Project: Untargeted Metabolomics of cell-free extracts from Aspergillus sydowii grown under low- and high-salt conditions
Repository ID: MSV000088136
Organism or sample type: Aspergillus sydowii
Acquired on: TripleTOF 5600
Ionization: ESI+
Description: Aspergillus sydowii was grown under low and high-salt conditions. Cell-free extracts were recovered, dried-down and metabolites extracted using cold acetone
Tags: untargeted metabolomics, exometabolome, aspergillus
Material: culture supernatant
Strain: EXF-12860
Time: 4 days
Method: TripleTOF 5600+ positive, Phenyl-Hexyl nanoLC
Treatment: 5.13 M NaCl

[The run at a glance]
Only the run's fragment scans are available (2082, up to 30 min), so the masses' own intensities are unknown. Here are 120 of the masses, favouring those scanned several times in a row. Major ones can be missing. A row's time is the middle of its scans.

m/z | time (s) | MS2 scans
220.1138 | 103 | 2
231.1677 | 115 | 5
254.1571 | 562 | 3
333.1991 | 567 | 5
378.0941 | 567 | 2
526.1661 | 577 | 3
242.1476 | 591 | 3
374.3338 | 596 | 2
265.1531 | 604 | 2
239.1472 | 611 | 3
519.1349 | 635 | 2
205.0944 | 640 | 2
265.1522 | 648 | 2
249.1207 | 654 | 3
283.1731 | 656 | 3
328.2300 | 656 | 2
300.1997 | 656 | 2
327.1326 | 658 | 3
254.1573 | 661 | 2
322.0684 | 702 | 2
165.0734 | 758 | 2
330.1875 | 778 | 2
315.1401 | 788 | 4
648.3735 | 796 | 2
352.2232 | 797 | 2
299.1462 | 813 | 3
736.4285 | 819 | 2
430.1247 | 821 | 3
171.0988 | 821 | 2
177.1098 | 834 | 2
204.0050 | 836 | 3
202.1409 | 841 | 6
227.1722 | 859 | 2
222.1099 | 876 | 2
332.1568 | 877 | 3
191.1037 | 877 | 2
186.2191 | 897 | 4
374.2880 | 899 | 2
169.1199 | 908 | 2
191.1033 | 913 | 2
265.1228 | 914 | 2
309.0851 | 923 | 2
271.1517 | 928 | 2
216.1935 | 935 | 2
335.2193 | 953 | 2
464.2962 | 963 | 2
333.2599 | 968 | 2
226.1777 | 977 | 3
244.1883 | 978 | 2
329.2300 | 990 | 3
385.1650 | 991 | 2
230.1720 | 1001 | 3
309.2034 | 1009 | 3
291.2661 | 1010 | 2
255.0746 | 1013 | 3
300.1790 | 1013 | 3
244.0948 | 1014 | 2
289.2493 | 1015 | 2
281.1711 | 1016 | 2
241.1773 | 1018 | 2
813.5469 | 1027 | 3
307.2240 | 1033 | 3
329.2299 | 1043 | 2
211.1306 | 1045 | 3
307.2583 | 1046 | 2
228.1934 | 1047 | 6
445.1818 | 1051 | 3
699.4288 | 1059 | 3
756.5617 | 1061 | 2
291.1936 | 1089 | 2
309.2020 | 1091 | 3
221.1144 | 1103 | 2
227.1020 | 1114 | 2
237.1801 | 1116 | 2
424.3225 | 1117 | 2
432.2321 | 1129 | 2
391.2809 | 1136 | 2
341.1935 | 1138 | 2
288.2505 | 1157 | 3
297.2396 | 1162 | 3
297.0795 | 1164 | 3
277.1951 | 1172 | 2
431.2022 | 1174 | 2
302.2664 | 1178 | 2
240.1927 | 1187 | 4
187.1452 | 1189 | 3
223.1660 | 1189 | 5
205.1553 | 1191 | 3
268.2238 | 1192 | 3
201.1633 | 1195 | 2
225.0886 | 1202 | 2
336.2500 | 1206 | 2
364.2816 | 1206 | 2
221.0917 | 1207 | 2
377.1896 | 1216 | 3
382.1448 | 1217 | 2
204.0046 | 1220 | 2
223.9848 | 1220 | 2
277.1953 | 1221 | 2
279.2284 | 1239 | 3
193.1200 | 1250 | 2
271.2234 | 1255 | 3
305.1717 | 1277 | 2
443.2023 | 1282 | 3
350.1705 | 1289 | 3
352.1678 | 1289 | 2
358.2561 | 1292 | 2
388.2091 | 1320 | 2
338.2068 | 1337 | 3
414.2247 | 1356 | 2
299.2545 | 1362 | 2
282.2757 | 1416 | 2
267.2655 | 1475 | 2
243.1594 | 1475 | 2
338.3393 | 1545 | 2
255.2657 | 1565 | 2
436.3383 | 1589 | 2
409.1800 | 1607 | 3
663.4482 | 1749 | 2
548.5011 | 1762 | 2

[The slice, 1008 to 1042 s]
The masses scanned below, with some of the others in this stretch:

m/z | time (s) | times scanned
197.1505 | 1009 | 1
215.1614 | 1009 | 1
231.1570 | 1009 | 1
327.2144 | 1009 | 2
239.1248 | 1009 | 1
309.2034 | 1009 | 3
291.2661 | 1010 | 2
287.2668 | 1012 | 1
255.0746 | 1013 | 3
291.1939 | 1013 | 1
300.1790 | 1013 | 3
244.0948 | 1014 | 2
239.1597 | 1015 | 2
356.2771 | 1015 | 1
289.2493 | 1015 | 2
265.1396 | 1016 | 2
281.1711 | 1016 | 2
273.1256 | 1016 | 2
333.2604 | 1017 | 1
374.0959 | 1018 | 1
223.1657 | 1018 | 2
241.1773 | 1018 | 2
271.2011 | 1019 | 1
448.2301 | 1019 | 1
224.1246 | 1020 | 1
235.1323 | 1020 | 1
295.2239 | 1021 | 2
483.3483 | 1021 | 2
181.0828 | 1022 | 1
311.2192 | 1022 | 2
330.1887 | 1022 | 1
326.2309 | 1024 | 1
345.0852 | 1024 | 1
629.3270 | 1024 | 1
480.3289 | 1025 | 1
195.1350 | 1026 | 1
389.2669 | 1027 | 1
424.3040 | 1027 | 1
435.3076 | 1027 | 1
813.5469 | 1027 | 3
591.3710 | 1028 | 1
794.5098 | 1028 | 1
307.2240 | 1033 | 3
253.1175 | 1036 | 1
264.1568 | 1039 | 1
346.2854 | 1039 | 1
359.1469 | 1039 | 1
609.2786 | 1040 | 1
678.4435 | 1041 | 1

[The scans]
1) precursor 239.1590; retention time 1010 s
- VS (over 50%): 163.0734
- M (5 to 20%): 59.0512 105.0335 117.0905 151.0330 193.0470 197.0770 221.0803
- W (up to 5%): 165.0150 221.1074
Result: Tentative composition C12H24NaO3+. Another ion of the same compound would help confirm this. Some main peaks are unassigned, so the spectrum may be mixed.

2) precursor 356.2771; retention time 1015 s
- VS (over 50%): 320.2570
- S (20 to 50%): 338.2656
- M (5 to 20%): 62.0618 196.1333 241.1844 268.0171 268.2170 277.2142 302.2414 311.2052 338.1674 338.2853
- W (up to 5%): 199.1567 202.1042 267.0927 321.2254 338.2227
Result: C20H38NO4+; most likely C20H37NO4 as [M+H]+. No structure assigned. Estimated probability 0.79.
Peak formulas, by exact mass: 320.2570 C20H34NO2+; 277.2142 C18H29O2+; 196.1333 C11H18NO2+
Possible structures for C20H37NO4 [M+H]+ (probability): CCCCCC(O)CCC1CCCC(=O)N1CCCCCCC(=O)O: 0.07; CCCCCC(O)CCC1CN(C)C(=O)C1CCCCCCC(=O)O: 0.07; none of these: 0.86

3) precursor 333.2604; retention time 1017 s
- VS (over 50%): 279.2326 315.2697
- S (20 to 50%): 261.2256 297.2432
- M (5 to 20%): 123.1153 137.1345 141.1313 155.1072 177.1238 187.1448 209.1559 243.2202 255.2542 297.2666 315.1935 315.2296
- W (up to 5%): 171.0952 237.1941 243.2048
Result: C18H37O5+; most likely C18H36O5 as [M+H]+. No structure assigned. Estimated probability 0.84. Class: Fatty Acyls.
Peak formulas, by exact mass: 297.2432 C18H33O3+; 279.2326 C18H31O2+; 155.1072 C9H15O2+
Possible structures for C18H36O5 [M+H]+ (probability): Isophloionolic acid, O=C(O)CCCCCCCC(O)C(O)CCCCCCCCO: 0.15; 9,10,13-trihydroxystearic acid, CCCCCC(O)CCC(O)C(O)CCCCCCCC(=O)O: 0.09; 9,10,12-trihydroxyoctadecanoic acid, CCCCCCC(O)CC(O)C(O)CCCCCCCC(=O)O: 0.04; none of these: 0.72

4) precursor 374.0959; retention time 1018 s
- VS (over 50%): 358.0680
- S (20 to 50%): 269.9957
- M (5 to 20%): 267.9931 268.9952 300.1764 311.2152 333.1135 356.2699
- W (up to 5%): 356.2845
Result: Candidate ion formulas, none certain: C15H18F2N3O4S+ 0.53. The first would be C15H17F2N3O4S as [M+H]+. Under C15H18F2N3O4S+: assigned ions: 358.0680 C14H14F2N3O4S+, 269.9957 C9H5FN3O4S+. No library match.

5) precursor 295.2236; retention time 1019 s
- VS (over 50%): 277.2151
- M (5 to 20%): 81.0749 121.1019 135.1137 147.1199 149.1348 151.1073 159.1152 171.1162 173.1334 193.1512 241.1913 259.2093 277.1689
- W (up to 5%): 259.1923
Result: C18H31O3+; most likely C18H30O3 as [M+H]+. No structure assigned. Estimated probability 0.88.
Peak formulas, by exact mass: 277.2151 C18H29O2+; 121.1019 C9H13+

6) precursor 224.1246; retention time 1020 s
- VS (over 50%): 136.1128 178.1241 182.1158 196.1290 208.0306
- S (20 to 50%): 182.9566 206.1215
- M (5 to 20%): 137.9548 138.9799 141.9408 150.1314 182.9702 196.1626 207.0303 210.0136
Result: Mass differences fit C2H2O to 182.1158. No formula scored well. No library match.

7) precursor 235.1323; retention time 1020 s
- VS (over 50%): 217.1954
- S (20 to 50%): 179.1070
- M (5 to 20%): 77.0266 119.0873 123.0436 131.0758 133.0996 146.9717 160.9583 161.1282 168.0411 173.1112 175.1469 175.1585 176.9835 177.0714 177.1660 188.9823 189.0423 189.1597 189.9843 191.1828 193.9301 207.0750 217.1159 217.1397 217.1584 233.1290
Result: Tentative composition C14H19O3+. This spectrum alone may not be enough to confirm it.

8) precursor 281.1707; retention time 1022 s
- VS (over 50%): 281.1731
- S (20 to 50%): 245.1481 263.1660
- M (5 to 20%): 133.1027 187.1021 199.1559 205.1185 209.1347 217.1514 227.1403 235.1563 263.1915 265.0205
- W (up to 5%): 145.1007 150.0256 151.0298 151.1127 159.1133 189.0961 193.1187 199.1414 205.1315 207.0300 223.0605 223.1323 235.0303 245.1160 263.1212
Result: Tentative composition C16H25O4+. A better scan would help confirm this.

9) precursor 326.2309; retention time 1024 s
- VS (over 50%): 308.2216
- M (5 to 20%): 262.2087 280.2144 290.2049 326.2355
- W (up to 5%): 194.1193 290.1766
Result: Tentative composition C18H32NO4+. Another ion of the same compound would help confirm this. Estimated probability 0.58.
Peak formulas, by exact mass: 326.2355 C18H32NO4+ precursor; 308.2216 C18H30NO3+

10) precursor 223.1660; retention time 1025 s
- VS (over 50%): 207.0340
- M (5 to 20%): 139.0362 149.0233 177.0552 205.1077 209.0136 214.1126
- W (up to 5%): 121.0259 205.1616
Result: Tentative composition C14H23O2+. Another ion of the same compound would help confirm this. Some main peaks are unassigned, so the spectrum may be mixed.

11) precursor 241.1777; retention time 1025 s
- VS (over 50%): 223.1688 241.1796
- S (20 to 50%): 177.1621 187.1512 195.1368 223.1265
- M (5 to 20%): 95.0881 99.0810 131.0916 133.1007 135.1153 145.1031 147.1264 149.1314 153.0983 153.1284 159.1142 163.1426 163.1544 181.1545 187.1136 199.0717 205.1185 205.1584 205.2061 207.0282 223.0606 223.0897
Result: Ion formula C14H25O3+; adduct and structure open.

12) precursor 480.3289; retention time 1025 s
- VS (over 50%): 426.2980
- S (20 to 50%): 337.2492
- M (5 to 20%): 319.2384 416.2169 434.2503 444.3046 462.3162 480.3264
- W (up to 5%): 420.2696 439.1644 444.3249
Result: Mass differences fit 3 H2O to 426.2980. Candidate ion formulas, none certain: C25H47NNaO6+ 0.09. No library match.

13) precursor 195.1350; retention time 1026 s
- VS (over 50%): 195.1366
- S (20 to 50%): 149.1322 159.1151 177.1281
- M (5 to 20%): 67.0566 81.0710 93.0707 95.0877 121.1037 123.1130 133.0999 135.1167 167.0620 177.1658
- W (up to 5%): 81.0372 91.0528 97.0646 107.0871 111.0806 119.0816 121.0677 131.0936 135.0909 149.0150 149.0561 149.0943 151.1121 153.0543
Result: Ion formula C12H19O2+; adduct and structure open. A better scan would help confirm this. Estimated probability 0.97.
Peak formulas, by exact mass: 195.1366 C12H19O2+ precursor; 177.1281 C12H17O+; 151.1121 C10H15O+; 149.1322 C11H17+; 135.1167 C10H15+; 133.0999 C10H13+; 111.0806 C7H11O+; 97.0646 C6H9O+; 93.0707 C7H9+

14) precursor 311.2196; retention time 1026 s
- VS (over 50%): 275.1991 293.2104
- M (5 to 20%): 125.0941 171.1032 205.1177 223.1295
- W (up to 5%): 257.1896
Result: C18H31O4+; most likely C18H30O4 as [M+H]+. No structure assigned. A better scan would help confirm this. Estimated probability 0.84.
Peak formulas, by exact mass: 293.2104 C18H29O3+; 275.1991 C18H27O2+; 257.1896 C18H25O+

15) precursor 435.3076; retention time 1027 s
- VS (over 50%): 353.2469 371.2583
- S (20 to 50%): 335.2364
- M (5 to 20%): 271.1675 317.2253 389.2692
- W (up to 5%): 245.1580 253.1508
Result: C26H43O5+; most likely C26H42O5 as [M+H]+. No structure assigned. Estimated probability 0.93. Class: Steroids and steroid derivatives.
Peak formulas, by exact mass: 389.2692 C24H37O4+; 371.2583 C24H35O3+; 353.2469 C24H33O2+; 335.2364 C24H31O+; 317.2253 C24H29+
Possible structures for C26H42O5 [M+H]+ (probability): CCOC(=O)CCC(C)C1CCC2C3C(O)CC4CC(O)CCC4(C)C3CC(=O)C12C (in silico): 0.19; none of these: 0.81

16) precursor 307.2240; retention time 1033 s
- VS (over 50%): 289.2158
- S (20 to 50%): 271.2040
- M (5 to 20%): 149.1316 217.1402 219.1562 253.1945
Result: C19H31O3+; most likely C19H30O3 as [M+H]+. No structure assigned. Estimated probability 0.99.
Peak formulas, by exact mass: 289.2158 C19H29O2+; 271.2040 C19H27O+; 253.1945 C19H25+; 149.1316 C11H17+

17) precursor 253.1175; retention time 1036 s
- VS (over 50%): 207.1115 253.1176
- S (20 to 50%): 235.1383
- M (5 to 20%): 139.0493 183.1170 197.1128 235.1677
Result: Tentative composition C12H17N2O4+. A better scan would help confirm this. Estimated probability 0.66.
Peak formulas, by exact mass: 253.1176 C12H17N2O4+ precursor; 207.1115 C11H15N2O2+; 139.0493 C6H7N2O2+

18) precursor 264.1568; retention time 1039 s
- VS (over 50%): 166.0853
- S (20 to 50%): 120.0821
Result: [M+H]+ of Phe-C6:0 (C15H21NO3); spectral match. CCCCCC(=O)NC(Cc1ccccc1)C(=O)O.
Peak formulas, by exact mass: 166.0853 C9H12NO2+

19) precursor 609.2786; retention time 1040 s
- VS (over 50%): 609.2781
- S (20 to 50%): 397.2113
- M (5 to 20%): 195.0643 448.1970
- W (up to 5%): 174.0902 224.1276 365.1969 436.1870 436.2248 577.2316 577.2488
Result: [M+H]+ of C33H40N2O9; best candidate, uncertain: Reserpine, COC(=O)C1C2CC3c4[nH]c5cc(OC)ccc5c4CCN3CC2CC(OC(=O)c2cc(OC)c(OC)c(OC)c2)C1OC. Estimated probability 0.69.
Peak formulas, by exact mass: 609.2781 C33H41N2O9+ precursor; 448.1970 C23H30NO8+; 436.2248 C30H30NO2+; 436.1870 C26H28O6+•; 397.2113 C23H29N2O4+; 365.1969 C20H29O6+; 224.1276 C12H18NO3+; 195.0643 C10H11O4+; 174.0902 C11H12NO+
Possible structures for C33H40N2O9 [M+H]+ (probability): Reserpine, COC(=O)C1C2CC3c4[nH]c5cc(OC)ccc5c4CCN3CC2CC(OC(=O)c2cc(OC)c(OC)c(OC)c2)C1OC: 0.69; Methoserpidine, COC(=O)C1C2CC3c4[nH]c5ccc(OC)cc5c4CCN3CC2CC(OC(=O)c2cc(OC)c(OC)c(OC)c2)C1OC: 0.07; none of these: 0.24

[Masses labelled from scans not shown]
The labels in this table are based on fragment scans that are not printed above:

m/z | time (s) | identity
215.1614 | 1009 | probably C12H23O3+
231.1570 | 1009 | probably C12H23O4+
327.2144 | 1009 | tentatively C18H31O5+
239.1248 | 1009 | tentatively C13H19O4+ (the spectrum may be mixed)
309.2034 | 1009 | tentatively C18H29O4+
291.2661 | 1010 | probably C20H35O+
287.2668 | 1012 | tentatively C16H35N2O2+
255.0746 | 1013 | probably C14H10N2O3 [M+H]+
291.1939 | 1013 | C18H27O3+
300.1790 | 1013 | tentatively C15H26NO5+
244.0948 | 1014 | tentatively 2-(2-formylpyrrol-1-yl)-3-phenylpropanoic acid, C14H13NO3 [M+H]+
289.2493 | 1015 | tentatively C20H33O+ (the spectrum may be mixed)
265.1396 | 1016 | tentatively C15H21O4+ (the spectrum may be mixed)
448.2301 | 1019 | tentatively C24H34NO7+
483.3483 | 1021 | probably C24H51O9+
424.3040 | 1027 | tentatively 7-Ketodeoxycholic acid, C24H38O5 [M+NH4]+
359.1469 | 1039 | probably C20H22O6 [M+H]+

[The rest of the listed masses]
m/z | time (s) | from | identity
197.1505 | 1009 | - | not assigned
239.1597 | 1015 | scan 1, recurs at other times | tentatively C12H24NaO3+ (the spectrum may be mixed) (perhaps background, or a peak's tail)
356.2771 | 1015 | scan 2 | probably C20H37NO4 [M+H]+
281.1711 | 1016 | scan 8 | tentatively C16H25O4+
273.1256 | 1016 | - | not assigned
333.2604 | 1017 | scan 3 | probably C18H36O5 [M+H]+
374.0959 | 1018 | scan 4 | not assigned
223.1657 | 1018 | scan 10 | tentatively C14H23O2+ (the spectrum may be mixed)
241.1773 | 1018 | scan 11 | probably C14H25O3+
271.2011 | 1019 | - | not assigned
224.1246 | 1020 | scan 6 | not assigned
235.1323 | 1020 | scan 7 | tentatively C14H19O3+
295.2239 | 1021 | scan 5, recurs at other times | probably C18H30O3 [M+H]+ (perhaps background, or a peak's tail)
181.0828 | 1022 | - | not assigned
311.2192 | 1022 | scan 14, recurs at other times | probably C18H30O4 [M+H]+ (perhaps background, or a peak's tail)
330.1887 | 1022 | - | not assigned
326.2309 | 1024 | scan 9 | tentatively C18H32NO4+
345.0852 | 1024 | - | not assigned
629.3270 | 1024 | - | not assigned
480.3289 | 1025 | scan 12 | not assigned
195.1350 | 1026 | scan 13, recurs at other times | probably C12H19O2+ (perhaps background, or a peak's tail)
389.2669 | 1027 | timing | probably [M+H-H2O]+ of the molecule that gives 424.3040 (tentatively 7-Ketodeoxycholic acid)
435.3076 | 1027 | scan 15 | probably C26H42O5 [M+H]+
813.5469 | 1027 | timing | probably [2M+H]+ of the molecule that gives 424.3040 (tentatively 7-Ketodeoxycholic acid)
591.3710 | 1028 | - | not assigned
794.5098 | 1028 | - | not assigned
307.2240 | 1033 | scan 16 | probably C19H30O3 [M+H]+
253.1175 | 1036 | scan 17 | tentatively C12H17N2O4+
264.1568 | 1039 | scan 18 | putatively Phe-C6:0, C15H21NO3 [M+H]+
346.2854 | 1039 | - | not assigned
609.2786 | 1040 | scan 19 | tentatively Reserpine, C33H40N2O9 [M+H]+, often an added standard
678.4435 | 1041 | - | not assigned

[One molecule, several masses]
- At 1027 s, 3 masses probably come from one molecule, tentatively 7-Ketodeoxycholic acid (C24H38O5): 424.3040 [M+NH4]+, 389.2669 [M+H-H2O]+ and 813.5469 [2M+H]+.